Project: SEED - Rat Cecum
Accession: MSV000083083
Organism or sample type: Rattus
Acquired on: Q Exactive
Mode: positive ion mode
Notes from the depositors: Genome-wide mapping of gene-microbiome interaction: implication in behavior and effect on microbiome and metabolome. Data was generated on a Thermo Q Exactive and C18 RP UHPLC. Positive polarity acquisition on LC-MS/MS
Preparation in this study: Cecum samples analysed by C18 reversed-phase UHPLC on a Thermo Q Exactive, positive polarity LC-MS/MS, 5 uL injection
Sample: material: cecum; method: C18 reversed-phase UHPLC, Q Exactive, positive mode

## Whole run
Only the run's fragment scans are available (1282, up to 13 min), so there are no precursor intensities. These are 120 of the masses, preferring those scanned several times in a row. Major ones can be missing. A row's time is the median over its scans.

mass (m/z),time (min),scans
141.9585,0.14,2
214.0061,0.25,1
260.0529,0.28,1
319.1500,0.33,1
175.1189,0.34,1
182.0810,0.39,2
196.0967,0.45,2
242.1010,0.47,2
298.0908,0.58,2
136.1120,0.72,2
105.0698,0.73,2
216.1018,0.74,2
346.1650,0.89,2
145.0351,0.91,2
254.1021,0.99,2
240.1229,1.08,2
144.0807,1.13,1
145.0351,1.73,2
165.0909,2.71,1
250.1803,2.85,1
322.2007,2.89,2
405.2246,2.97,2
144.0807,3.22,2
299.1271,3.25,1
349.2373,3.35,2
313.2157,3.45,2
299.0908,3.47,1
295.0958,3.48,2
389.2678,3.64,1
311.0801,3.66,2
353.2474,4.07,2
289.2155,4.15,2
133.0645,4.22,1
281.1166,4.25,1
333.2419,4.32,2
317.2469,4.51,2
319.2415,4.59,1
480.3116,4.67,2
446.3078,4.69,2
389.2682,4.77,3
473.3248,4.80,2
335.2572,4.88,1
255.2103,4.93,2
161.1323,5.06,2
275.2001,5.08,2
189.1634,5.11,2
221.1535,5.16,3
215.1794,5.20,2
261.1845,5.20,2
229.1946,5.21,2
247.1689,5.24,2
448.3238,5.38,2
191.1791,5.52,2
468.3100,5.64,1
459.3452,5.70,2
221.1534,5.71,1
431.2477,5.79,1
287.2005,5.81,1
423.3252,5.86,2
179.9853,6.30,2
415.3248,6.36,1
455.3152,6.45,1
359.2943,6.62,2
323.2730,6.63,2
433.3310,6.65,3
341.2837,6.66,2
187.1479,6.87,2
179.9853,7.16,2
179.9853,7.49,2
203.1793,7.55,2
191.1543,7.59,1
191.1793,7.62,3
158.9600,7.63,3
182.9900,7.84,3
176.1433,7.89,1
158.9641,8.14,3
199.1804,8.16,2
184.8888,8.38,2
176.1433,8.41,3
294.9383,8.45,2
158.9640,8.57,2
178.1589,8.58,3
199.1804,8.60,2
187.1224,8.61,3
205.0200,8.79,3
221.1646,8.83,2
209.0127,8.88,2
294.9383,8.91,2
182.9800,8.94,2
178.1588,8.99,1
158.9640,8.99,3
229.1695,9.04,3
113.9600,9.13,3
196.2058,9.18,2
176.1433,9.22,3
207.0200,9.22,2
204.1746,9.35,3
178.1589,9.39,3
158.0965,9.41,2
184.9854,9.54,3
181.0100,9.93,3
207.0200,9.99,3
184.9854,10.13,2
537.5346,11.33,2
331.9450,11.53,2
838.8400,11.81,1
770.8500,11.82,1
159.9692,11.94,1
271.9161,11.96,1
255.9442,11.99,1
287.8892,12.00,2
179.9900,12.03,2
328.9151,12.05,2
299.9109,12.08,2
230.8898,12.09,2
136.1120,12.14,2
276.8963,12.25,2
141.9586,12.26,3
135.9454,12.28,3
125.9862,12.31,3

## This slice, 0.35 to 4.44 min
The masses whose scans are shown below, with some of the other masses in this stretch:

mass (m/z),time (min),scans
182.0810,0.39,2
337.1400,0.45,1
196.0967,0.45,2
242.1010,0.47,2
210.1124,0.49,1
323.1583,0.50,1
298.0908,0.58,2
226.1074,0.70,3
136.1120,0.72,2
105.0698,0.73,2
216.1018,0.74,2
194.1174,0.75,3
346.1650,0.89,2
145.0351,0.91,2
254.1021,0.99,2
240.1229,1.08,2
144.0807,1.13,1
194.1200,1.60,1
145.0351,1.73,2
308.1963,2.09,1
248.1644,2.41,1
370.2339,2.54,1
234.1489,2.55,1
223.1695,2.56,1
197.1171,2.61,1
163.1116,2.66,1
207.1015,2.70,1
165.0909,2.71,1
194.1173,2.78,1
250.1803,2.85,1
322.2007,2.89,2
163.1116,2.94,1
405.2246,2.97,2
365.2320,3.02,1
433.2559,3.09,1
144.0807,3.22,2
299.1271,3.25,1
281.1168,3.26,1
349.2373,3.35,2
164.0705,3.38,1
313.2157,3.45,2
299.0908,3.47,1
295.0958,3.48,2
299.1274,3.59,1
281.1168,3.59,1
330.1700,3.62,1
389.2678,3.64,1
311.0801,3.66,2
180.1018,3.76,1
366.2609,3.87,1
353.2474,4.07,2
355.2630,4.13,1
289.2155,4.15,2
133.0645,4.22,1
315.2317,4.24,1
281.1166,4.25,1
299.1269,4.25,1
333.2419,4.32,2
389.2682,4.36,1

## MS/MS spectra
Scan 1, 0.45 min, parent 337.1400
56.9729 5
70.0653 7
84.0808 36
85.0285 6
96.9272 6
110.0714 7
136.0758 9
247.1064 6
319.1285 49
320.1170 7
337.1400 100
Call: Precursor loses H2O to 319.1285. By mass alone: 136.0758 C8H10NO+, 110.0714 C5H8N3+, 85.0285 C4H5O2+, 84.0808 C5H10N+, 70.0653 C4H8N+. Commonly read as 136.0758 (tyrosine immonium), 110.0714 (histidine immonium), 84.0808 (lysine or pipecolate immonium), though other structures fit. Formula candidates: C14H23ClN4NaO2+, score 0.09. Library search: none.

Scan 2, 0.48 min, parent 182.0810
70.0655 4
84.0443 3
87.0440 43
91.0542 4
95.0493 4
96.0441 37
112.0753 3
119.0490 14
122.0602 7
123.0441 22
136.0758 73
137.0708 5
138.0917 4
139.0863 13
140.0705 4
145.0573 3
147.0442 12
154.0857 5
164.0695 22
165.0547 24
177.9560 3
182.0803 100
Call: The ion is C9H12NO3+. (p = 1.00).
Fragment ions:
70.0655 C4H8N+ (C5H4O3 lost)
84.0443 C4H6NO+ (C5H6O2 lost)
87.0440 C4H7O2+ (C5H5NO lost)
91.0542 C7H7+ (C2H5NO3 lost)
95.0493 C6H7O+ (C3H5NO2 lost)
96.0441 C5H6NO+ (C4H6O2 lost)
112.0753 C6H10NO+ (C3H2O2 lost)
119.0490 C8H7O+ (CH5NO2 lost)
122.0602 C7H8NO+ (C2H4O2 lost)
123.0441 C7H7O2+ (C2H5NO lost)
136.0758 C8H10NO+ (CH2O2 lost)
138.0917 C8H12NO+ (CO2 lost)
140.0705 C7H10NO2+ (C2H2O lost)
147.0442 C9H7O2+ (H2O + NH3 lost)
154.0857 C8H12NO2+ (CO lost)
165.0547 C9H9O3+ (NH3 lost)
182.0803 C9H12NO3+ precursor

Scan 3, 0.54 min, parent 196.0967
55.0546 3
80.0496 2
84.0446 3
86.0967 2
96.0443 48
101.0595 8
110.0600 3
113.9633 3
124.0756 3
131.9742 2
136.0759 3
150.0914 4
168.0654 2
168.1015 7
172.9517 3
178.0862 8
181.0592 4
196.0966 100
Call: The ion is C10H14NO3+. (p = 0.97).
Ranked candidates for C10H13NO3 [M+H]+:
5-(4-oxo-1-pyridinyl)pentanoic acid, O=C(O)CCCCn1ccc(=O)cc1 (14%)
O=C([O-])CCCC[n+]1cccc(O)c1 (in silico) (4%)
none of these (82%)
Fragment ions:
55.0546 C4H7+ (C6H7NO3 lost)
80.0496 C5H6N+ (C5H8O3 lost)
84.0446 C4H6NO+ (C6H8O2 lost)
96.0443 C5H6NO+ (C5H8O2 lost)
101.0595 C5H9O2+ (C5H5NO lost)
110.0600 C6H8NO+ (C4H6O2 lost)
124.0756 C7H10NO+ (C3H4O2 lost)
136.0759 C8H10NO+ (C2H4O2 lost)
150.0914 C9H12NO+ (CH2O2 lost)
168.0654 C8H10NO3+ (C2H4 lost)
168.1015 C9H14NO2+ (CO lost)
178.0862 C10H12NO2+ (H2O lost)
196.0966 C10H14NO3+ precursor

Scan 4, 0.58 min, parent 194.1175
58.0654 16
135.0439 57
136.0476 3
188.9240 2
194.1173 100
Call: The ion is C11H16NO2+. (p = 0.99).
Ranked candidates for C11H16NO2 [M]+:
(4-carboxyphenyl)methyl-trimethylazanium, C[N+](C)(C)Cc1ccc(C(=O)O)cc1 (15%)
C[N+](C)(C)CC(=O)c1ccc(O)cc1 (in silico) (7%)
none of these (78%)
Fragment ions:
58.0654 C3H8N+ (C8H8O2 lost)
135.0439 C8H7O2+ (C3H9N lost)
194.1173 C11H16NO2+ precursor

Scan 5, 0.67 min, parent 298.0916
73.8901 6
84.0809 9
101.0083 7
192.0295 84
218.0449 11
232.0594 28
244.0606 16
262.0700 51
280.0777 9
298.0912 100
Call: C13H16NO7+; most likely C13H15NO7 as [M+H]+. No structure assigned. (p = 0.87).
Fragment ions:
84.0809 C5H10N+
192.0295 C9H6NO4+ (C4H10O3 lost)
218.0449 C11H8NO4+
232.0594 C12H10NO4+
244.0606 C13H10NO4+ (3 H2O lost)
262.0700 C13H12NO5+ (2 H2O lost)
298.0912 C13H16NO7+ precursor

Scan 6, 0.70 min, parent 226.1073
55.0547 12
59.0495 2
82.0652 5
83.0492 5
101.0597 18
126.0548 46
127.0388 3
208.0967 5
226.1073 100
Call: C11H16NO4+; most likely C11H15NO4 as [M+H]+. No structure assigned. (p = 0.95).
Ranked candidates for C11H15NO4 [M+H]+:
5-(3-hydroxy-2-methyl-4-oxo-1-pyridinyl)pentanoic acid, Cc1c(O)c(=O)ccn1CCCCC(=O)O (17%)
Cc1cc(O)cc(=O)n1CCCCC(=O)O (in silico) (6%)
none of these (77%)
Fragment ions:
55.0547 C4H7+ (C7H9NO4 lost)
59.0495 C3H7O+ (C8H9NO3 lost)
82.0652 C5H8N+ (C6H8O4 lost)
83.0492 C5H7O+ (C6H9NO3 lost)
101.0597 C5H9O2+ (C6H7NO2 lost)
126.0548 C6H8NO2+ (C5H8O2 lost)
127.0388 C6H7O3+ (C5H9NO lost)
208.0967 C11H14NO3+ (H2O lost)
226.1073 C11H16NO4+ precursor

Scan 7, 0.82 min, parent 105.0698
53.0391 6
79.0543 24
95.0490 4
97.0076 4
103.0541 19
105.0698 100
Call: The ion is C8H9+. (p = 1.00).
Fragment ions:
53.0391 C4H5+ (C4H4 lost)
79.0543 C6H7+ (C2H2 lost)
105.0698 C8H9+ precursor

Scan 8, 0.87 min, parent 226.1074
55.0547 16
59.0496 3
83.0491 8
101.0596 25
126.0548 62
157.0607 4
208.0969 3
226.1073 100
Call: Best ion formula, uncertain: C11H16NO4+. (p = 0.63).
Ranked candidates for C11H15NO4 [M+H]+:
5-(3-hydroxy-2-methyl-4-oxo-1-pyridinyl)pentanoic acid, Cc1c(O)c(=O)ccn1CCCCC(=O)O (35%)
none of these (65%)
Fragment ions:
55.0547 C4H7+ (C7H9NO4 lost)
59.0496 C3H7O+ (C8H9NO3 lost)
83.0491 C5H7O+ (C6H9NO3 lost)
101.0596 C5H9O2+ (C6H7NO2 lost)
126.0548 C6H8NO2+ (C5H8O2 lost)
208.0969 C11H14NO3+ (H2O lost)
226.1073 C11H16NO4+ precursor

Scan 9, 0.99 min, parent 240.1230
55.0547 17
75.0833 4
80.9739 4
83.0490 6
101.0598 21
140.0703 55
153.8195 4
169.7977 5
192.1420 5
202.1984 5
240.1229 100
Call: The ion is C12H18NO4+. (p = 0.99).
Ranked candidates for C12H17NO4 [M+H]+:
CCc1c(O)c(=O)ccn1CCCCC(=O)O (in silico) (17%)
none of these (83%)
Fragment ions:
55.0547 C4H7+ (C8H11NO4 lost)
83.0490 C5H7O+ (C7H11NO3 lost)
101.0598 C5H9O2+ (C7H9NO2 lost)
140.0703 C7H10NO2+ (C5H8O2 lost)
240.1229 C12H18NO4+ precursor

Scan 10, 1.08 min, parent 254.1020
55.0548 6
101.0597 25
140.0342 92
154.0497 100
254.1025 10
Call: The ion is C12H16NO5+. (p = 0.99). Class: Pyridines and derivatives.
Fragment ions:
55.0548 C4H7+ (C8H9NO5 lost)
101.0597 C5H9O2+ (C7H7NO3 lost)
140.0342 C6H6NO3+ (C6H10O2 lost)
154.0497 C7H8NO3+ (C5H8O2 lost)
254.1025 C12H16NO5+ precursor

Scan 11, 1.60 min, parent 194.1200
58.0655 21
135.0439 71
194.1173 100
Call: C11H16NO2+; most likely C11H15NO2 as [M+H]+. No structure assigned. (p = 0.87).
Ranked candidates for C11H15NO2 [M+H]+:
Butyl 4-aminobenzoate, CCCCOC(=O)c1ccc(N)cc1 (35%)
pentyl pyridine-4-carboxylate, CCCCCOC(=O)c1ccncc1 (4%)
none of these (61%)
Fragment ions:
58.0655 C3H8N+ (C8H8O2 lost)
135.0439 C8H7O2+ (C3H9N lost)
194.1173 C11H16NO2+ precursor

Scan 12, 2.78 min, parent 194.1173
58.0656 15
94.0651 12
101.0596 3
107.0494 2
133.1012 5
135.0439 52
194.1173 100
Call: The ion is C11H16NO2+. (p = 1.00).
Ranked candidates for C11H16NO2 [M]+:
(4-carboxyphenyl)methyl-trimethylazanium, C[N+](C)(C)Cc1ccc(C(=O)O)cc1 (18%)
(3-carboxyphenyl)methyl-trimethylazanium, C[N+](C)(C)Cc1cccc(C(=O)O)c1 (4%)
none of these (78%)
Fragment ions:
58.0656 C3H8N+ (C8H8O2 lost)
94.0651 C6H8N+ (C5H8O2 lost)
101.0596 C5H9O2+ (C6H7N lost)
107.0494 C7H7O+ (C4H9NO lost)
133.1012 C10H13+ (CH3NO2 lost)
135.0439 C8H7O2+ (C3H9N lost)
194.1173 C11H16NO2+ precursor

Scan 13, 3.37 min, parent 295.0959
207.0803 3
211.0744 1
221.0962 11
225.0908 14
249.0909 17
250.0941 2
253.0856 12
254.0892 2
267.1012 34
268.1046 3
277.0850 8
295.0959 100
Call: The ion is C18H15O4+. (p = 1.00).
Fragment ions:
207.0803 C15H11O+ (C3H4O3 lost)
211.0744 C14H11O2+ (C4H4O2 lost)
221.0962 C16H13O+ (C2H2O3 lost)
225.0908 C15H13O2+ (C3H2O2 lost)
249.0909 C17H13O2+ (CH2O2 lost)
253.0856 C16H13O3+ (C2H2O lost)
267.1012 C17H15O3+ (CO lost)
277.0850 C18H13O3+ (H2O lost)
295.0959 C18H15O4+ precursor

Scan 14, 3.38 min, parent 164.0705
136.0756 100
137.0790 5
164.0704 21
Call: The ion is C9H10NO2+. (p = 0.99).
Fragment ions:
136.0756 C8H10NO+ (CO lost)
164.0704 C9H10NO2+ precursor

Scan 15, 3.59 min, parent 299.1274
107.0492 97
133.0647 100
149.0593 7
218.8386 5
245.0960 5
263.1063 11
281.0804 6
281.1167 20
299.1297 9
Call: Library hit: Enterolactone; C18H18O4; [M+H]+; O=C1OCC(Cc2cccc(O)c2)C1Cc1cccc(O)c1. (Lignans, neolignans and related compounds > Furanoid lignans).
Fragment ions:
107.0492 C7H7O+ (C11H12O3 lost)
133.0647 C9H9O+ (C9H10O3 lost)
149.0593 C9H9O2+ (C9H10O2 lost)
245.0960 C18H13O+ (3 H2O lost)
263.1063 C18H15O2+ (2 H2O lost)
281.1167 C18H17O3+ (H2O lost)
299.1297 C18H19O4+ precursor

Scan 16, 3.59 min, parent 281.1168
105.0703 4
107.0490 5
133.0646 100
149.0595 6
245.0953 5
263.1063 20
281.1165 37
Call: Elutes with scan 15, and the two masses fit one molecule, C18H18O4, as [M+H]+ there and [M+H-H2O]+ here. That would make the ion C18H17O3+.
Fragment ions:
105.0703 C8H9+ (C10H8O3 lost)
107.0490 C7H7O+ (C11H10O2 lost)
133.0646 C9H9O+ (C9H8O2 lost)
149.0595 C9H9O2+ (C9H8O lost)
245.0953 C18H13O+ (2 H2O lost)
263.1063 C18H15O2+ (H2O lost)
281.1165 C18H17O3+ precursor

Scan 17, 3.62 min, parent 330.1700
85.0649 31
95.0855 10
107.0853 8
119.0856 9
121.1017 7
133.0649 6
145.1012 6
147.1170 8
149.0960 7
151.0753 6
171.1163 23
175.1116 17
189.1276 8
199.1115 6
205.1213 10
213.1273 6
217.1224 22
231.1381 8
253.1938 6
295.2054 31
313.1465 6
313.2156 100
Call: By mass alone: 171.1163 C13H15+, 149.0960 C10H13O+, 147.1170 C11H15+, 145.1012 C11H13+, 121.1017 C9H13+, 119.0856 C9H11+, 107.0853 C8H11+, 95.0855 C7H11+, 85.0649 C5H9O+. No confident formula. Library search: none.

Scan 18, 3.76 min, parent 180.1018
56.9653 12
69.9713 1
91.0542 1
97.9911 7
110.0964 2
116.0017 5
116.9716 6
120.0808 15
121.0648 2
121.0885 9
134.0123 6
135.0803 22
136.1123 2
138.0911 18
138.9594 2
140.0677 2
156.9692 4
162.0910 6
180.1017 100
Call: The ion is C10H14NO2+. (p = 0.99).
Fragment ions:
91.0542 C7H7+ (C3H7NO2 lost)
110.0964 C7H12N+ (C3H2O2 lost)
120.0808 C8H10N+ (C2H4O2 lost)
121.0648 C8H9O+ (C2H5NO lost)
121.0885 C8H11N+•
135.0803 C9H11O+ (CH3NO lost)
136.1123 C9H14N+ (CO2 lost)
138.0911 C8H12NO+ (C2H2O lost)
162.0910 C10H12NO+ (H2O lost)
180.1017 C10H14NO2+ precursor

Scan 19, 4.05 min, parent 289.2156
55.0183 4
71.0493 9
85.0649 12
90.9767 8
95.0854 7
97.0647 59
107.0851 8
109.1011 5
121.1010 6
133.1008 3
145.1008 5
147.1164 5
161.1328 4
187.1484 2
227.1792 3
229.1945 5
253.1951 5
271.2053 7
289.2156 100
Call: The ion is C19H29O2+. (p = 1.00).
Fragment ions:
55.0183 C3H3O+
71.0493 C4H7O+
85.0649 C5H9O+
95.0854 C7H11+ (C12H18O2 lost)
97.0647 C6H9O+ (C13H20O lost)
107.0851 C8H11+ (C11H18O2 lost)
109.1011 C8H13+ (C11H16O2 lost)
121.1010 C9H13+ (C10H16O2 lost)
133.1008 C10H13+ (C9H16O2 lost)
145.1008 C11H13+ (C8H16O2 lost)
147.1164 C11H15+ (C8H14O2 lost)
161.1328 C12H17+ (C7H12O2 lost)
187.1484 C14H19+ (C5H10O2 lost)
227.1792 C17H23+ (C2H6O2 lost)
229.1945 C17H25+ (C2H4O2 lost)
253.1951 C19H25+ (2 H2O lost)
271.2053 C19H27O+ (H2O lost)
289.2156 C19H29O2+ precursor

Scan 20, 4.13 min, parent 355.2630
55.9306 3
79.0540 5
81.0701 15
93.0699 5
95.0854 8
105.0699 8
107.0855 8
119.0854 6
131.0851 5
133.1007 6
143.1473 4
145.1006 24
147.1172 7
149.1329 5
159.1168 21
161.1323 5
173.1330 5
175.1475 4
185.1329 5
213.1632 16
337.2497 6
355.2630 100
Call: The ion is C24H35O2+. (p = 1.00). Class: Steroids and steroid derivatives.
Fragment ions:
79.0540 C6H7+
81.0701 C6H9+
93.0699 C7H9+
95.0854 C7H11+
105.0699 C8H9+
107.0855 C8H11+
119.0854 C9H11+
131.0851 C10H11+
133.1007 C10H13+
145.1006 C11H13+
147.1172 C11H15+
149.1329 C11H17+
159.1168 C12H15+ (C12H20O2 lost)
161.1323 C12H17+ (C12H18O2 lost)
173.1330 C13H17+ (C11H18O2 lost)
175.1475 C13H19+ (C11H16O2 lost)
185.1329 C14H17+ (C10H18O2 lost)
213.1632 C16H21+ (C8H14O2 lost)
355.2630 C24H35O2+ precursor

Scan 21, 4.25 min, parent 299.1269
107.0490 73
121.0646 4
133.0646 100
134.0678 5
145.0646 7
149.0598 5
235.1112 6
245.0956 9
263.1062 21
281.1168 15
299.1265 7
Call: Level 2: Enterolactone | C18H18O4 | [M+H]+ | O=C1OCC(Cc2cccc(O)c2)C1Cc1cccc(O)c1. Class: Lignans, neolignans and related compounds / Furanoid lignans.
Fragment ions:
107.0490 C7H7O+ (C11H12O3 lost)
121.0646 C8H9O+ (C10H10O3 lost)
133.0646 C9H9O+ (C9H10O3 lost)
145.0646 C10H9O+ (C8H10O3 lost)
149.0598 C9H9O2+ (C9H10O2 lost)
235.1112 C17H15O+ (CH2O2 + H2O lost)
245.0956 C18H13O+ (3 H2O lost)
263.1062 C18H15O2+ (2 H2O lost)
281.1168 C18H17O3+ (H2O lost)
299.1265 C18H19O4+ precursor

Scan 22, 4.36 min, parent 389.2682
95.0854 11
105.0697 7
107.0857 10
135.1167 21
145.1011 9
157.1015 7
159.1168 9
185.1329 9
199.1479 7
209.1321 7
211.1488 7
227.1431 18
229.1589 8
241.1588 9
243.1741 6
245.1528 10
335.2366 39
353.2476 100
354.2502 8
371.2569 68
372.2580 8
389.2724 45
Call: The ion is C24H37O4+. (p = 1.00). Class: Steroids and steroid derivatives.
Fragment ions:
95.0854 C7H11+
105.0697 C8H9+
107.0857 C8H11+
135.1167 C10H15+
145.1011 C11H13+
157.1015 C12H13+
159.1168 C12H15+
185.1329 C14H17+
199.1479 C15H19+ (C9H18O4 lost)
209.1321 C16H17+
211.1488 C16H19+ (C8H18O4 lost)
227.1431 C16H19O+ (C8H18O3 lost)
229.1589 C16H21O+ (C8H16O3 lost)
241.1588 C17H21O+ (C7H16O3 lost)
243.1741 C17H23O+ (C7H14O3 lost)
245.1528 C16H21O2+ (C8H16O2 lost)
335.2366 C24H31O+ (3 H2O lost)
353.2476 C24H33O2+ (2 H2O lost)
371.2569 C24H35O3+ (H2O lost)
389.2724 C24H37O4+ precursor

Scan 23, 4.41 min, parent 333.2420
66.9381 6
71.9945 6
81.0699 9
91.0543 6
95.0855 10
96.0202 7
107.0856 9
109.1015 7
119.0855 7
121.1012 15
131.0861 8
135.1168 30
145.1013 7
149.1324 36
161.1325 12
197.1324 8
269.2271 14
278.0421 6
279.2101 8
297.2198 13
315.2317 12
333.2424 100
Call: The ion is C21H33O3+. (p = 1.00). Class: Steroids and steroid derivatives.
Fragment ions:
81.0699 C6H9+
91.0543 C7H7+
95.0855 C7H11+
96.0202 C5H4O2+•
107.0856 C8H11+
109.1015 C8H13+
119.0855 C9H11+
121.1012 C9H13+
131.0861 C10H11+
135.1168 C10H15+ (C11H18O3 lost)
145.1013 C11H13+ (C10H20O3 lost)
149.1324 C11H17+ (C10H16O3 lost)
161.1325 C12H17+ (C9H16O3 lost)
269.2271 C20H29+ (CH2O2 + H2O lost)
279.2101 C21H27+ (3 H2O lost)
297.2198 C21H29O+ (2 H2O lost)
315.2317 C21H31O2+ (H2O lost)
333.2424 C21H33O3+ precursor

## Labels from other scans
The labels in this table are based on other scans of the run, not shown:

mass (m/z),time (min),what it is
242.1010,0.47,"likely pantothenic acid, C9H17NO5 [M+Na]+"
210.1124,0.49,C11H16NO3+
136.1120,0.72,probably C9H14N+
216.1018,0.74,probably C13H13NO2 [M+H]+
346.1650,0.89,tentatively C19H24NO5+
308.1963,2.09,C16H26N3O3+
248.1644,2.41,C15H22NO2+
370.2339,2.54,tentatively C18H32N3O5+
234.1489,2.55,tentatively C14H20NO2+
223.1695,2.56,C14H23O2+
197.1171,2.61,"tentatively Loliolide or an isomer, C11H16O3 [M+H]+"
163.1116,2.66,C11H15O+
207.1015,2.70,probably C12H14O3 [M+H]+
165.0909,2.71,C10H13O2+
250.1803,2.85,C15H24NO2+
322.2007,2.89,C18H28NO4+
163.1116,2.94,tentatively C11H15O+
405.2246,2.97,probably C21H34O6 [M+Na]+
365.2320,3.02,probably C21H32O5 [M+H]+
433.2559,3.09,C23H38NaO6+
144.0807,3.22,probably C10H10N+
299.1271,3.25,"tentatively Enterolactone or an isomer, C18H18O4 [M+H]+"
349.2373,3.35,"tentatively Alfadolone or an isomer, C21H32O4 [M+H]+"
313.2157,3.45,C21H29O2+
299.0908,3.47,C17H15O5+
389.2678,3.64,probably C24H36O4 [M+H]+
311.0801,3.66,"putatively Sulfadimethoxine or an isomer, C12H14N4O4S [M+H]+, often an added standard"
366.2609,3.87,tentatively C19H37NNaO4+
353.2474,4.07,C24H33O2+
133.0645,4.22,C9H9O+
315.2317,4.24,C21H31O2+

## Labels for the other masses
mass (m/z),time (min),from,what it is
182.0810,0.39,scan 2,C9H12NO3+
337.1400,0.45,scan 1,unlabelled
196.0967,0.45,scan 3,C10H14NO3+
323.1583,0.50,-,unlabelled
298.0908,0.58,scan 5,probably C13H15NO7 [M+H]+
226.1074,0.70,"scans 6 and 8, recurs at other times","probably C11H15NO4 [M+H]+ (perhaps background, or a peak's tail)"
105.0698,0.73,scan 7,C8H9+
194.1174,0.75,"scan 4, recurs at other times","C11H16NO2+ (perhaps background, or a peak's tail)"
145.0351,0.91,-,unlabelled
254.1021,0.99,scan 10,C12H16NO5+
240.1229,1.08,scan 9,C12H18NO4+
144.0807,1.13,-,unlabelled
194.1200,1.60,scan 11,probably C11H15NO2 [M+H]+
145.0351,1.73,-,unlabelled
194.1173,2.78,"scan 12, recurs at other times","C11H16NO2+ (perhaps background, or a peak's tail)"
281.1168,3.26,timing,probably [M+H-H2O]+ of the molecule that gives 299.1271 (tentatively Enterolactone or an isomer)
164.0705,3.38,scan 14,C9H10NO2+
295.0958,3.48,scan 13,C18H15O4+
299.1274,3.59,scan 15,"putatively Enterolactone, C18H18O4 [M+H]+"
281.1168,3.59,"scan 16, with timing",probably [M+H-H2O]+ of the molecule that gives 299.1274 (putatively Enterolactone)
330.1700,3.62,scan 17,unlabelled
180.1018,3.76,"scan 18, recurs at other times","C10H14NO2+ (perhaps background, or a peak's tail)"
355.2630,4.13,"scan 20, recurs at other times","C24H35O2+ (perhaps background, or a peak's tail)"
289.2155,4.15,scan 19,C19H29O2+
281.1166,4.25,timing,probably [M+H-H2O]+ of the molecule that gives 299.1269 (putatively Enterolactone)
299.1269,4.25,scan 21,"putatively Enterolactone, C18H18O4 [M+H]+"
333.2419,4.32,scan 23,C21H33O3+
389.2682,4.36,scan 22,C24H37O4+

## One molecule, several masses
- At 3.25 min, 2 masses probably come from one molecule, tentatively Enterolactone or an isomer (C18H18O4): 299.1271 [M+H]+ and 281.1168 [M+H-H2O]+.
- At 3.59 min, 2 masses probably come from one molecule, putatively Enterolactone (C18H18O4): 299.1274 [M+H]+ and 281.1168 [M+H-H2O]+.
- At 4.25 min, 2 masses probably come from one molecule, putatively Enterolactone (C18H18O4): 299.1269 [M+H]+ and 281.1166 [M+H-H2O]+.